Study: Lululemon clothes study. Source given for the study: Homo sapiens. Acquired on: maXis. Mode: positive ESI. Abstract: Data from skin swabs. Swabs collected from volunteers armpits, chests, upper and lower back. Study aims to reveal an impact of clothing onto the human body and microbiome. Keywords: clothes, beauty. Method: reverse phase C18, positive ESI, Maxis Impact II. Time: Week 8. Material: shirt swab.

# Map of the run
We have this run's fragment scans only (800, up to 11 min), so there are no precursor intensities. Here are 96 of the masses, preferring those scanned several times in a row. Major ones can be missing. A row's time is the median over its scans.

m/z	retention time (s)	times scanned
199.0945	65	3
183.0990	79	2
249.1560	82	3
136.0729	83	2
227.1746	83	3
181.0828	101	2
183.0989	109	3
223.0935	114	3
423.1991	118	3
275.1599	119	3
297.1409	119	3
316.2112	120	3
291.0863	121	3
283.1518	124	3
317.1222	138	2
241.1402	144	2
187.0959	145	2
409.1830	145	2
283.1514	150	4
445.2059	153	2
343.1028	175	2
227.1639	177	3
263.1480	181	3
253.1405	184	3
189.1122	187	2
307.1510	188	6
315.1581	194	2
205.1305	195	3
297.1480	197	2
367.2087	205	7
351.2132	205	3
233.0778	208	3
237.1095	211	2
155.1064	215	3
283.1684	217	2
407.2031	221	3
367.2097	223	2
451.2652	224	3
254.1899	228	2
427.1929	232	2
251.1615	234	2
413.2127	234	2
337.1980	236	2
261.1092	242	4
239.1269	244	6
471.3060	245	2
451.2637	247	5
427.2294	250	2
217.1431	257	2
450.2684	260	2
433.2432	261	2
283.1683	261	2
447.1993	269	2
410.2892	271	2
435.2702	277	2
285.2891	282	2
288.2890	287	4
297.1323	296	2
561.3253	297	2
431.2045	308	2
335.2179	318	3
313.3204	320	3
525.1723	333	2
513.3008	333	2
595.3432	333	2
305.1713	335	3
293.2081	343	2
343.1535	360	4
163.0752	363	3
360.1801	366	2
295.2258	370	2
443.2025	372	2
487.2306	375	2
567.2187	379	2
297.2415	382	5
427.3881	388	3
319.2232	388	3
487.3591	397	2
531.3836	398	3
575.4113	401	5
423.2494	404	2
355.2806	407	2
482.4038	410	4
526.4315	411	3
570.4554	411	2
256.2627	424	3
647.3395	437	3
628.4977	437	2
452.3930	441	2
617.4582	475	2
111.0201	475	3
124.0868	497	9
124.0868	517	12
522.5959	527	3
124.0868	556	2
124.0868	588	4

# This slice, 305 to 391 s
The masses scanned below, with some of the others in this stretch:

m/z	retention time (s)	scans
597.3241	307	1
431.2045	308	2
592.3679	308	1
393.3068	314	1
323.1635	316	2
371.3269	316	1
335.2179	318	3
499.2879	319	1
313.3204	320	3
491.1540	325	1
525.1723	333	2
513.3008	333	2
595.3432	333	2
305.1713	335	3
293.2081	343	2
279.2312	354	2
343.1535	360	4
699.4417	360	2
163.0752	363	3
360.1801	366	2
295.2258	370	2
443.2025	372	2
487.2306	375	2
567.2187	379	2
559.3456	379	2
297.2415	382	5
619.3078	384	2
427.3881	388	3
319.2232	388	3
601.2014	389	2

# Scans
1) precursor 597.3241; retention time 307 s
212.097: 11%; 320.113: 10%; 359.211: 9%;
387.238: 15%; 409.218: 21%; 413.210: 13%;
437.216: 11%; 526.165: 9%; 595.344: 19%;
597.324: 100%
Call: Tentative composition C29H50NaO11+.
Peak formulas, by exact mass:
359.211: C18H31O7+
413.210: C19H34NaO8+
437.216: C21H34NaO8+
597.324: C29H50NaO11+ (precursor)

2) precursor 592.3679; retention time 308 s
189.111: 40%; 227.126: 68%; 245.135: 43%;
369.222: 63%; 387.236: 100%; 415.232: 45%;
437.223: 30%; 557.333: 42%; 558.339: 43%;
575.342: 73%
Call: Composition C29H54NO11+; not identified further. This scan alone may not settle the call.
Peak formulas, by exact mass:
189.111: C9H17O4+
227.126: C12H19O4+
245.135: C19H17+
387.236: C20H35O7+
415.232: C21H35O8+
557.333: C29H49O10+ loss of H2O + NH3
575.342: C29H51O11+ loss of NH3

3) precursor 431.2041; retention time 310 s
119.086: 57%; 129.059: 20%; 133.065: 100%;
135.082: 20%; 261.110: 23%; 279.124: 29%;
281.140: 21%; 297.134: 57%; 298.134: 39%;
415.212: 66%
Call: Composition C24H31O7+; not identified further. This scan alone may not settle the call.
Peak formulas, by exact mass:
119.086: C9H11+
133.065: C9H9O+
135.082: C9H11O+
261.110: C15H17O4+
279.124: C15H19O5+
281.140: C15H21O5+
297.134: C15H21O6+

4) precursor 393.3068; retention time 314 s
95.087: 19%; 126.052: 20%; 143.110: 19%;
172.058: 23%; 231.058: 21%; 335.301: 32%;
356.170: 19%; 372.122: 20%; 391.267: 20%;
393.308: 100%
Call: Tentative composition C21H42N2NaO3+. This scan alone may not settle the call.

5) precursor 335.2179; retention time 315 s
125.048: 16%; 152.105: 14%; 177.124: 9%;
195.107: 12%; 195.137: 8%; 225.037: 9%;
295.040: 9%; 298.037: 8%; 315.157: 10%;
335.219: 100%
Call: Tentative composition C18H32NaO4+. Another ion of the same compound would help confirm this.

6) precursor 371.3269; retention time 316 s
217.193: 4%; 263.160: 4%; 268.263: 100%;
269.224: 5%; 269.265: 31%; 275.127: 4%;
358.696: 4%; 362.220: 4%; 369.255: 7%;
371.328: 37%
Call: Composition C21H43N2O3+; not identified further. This scan alone may not settle the call.
Peak formulas, by exact mass:
268.263: C17H34NO+
269.224: C15H29N2O2+
371.328: C21H43N2O3+ (precursor)

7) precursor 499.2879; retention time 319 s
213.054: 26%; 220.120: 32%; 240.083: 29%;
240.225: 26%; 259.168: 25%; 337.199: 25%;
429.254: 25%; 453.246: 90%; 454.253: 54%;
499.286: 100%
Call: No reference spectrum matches. No formula scored well. Losses from the precursor: C2H6O to 453.246.

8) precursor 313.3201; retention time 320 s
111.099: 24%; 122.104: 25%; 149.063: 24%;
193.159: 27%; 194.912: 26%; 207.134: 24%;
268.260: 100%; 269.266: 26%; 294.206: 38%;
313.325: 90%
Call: Tentative composition C19H41N2O+. This scan alone may not settle the call. Much of the strong signal is not assigned to this ion.

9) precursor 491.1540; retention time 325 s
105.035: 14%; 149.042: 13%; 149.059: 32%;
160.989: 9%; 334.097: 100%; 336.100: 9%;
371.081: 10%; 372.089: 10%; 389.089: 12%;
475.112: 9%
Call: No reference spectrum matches. Candidate ion formulas, none certain: C19H32NaO11S+, score 0.14.

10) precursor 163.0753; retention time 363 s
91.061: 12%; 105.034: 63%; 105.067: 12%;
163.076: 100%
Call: Composition C10H11O2+; not identified further. Possibly formed in the source.
Peak formulas, by exact mass:
105.034: C7H5O+ loss of C3H6O
163.076: C10H11O2+ (precursor)

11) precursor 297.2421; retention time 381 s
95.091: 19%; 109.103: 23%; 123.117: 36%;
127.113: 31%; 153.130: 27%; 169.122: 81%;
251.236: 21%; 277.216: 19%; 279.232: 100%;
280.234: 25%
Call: Composition C18H33O3+; not identified further.
Peak formulas, by exact mass:
109.103: C8H13+
123.117: C9H15+
127.113: C8H15O+
169.122: C10H17O2+
251.236: C17H31O+ loss of CH2O2
279.232: C18H31O2+ loss of H2O

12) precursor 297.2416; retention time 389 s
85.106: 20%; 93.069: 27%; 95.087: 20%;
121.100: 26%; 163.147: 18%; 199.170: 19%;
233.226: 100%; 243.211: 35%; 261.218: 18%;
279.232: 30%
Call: Composition C18H33O3+; not identified further.
Peak formulas, by exact mass:
93.069: C7H9+
95.087: C7H11+
121.100: C9H13+
163.147: C12H19+
199.170: C12H23O2+ loss of C6H10O
233.226: C17H29+ loss of CH2O2 + H2O
243.211: C18H27+ loss of 3 H2O
279.232: C18H31O2+ loss of H2O

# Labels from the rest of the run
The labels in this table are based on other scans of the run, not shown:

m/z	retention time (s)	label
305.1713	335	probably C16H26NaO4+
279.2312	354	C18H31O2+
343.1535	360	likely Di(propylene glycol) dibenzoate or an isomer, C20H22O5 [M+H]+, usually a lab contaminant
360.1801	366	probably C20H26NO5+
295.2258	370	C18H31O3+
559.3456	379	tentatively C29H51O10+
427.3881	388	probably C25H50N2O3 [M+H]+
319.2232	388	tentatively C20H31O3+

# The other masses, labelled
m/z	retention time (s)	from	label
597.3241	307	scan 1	tentatively C29H50NaO11+
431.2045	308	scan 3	probably C24H31O7+
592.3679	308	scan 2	probably C29H54NO11+
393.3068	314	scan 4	tentatively C21H42N2NaO3+
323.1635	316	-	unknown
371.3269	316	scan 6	probably C21H43N2O3+
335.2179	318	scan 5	tentatively C18H32NaO4+
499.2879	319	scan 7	unknown
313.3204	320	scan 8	tentatively C19H41N2O+ (the spectrum may be mixed)
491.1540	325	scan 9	unknown
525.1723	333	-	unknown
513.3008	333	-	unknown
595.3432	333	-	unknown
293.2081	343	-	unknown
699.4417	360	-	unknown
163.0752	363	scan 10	C10H11O2+
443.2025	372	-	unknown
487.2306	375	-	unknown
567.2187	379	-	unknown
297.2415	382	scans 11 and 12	C18H33O3+
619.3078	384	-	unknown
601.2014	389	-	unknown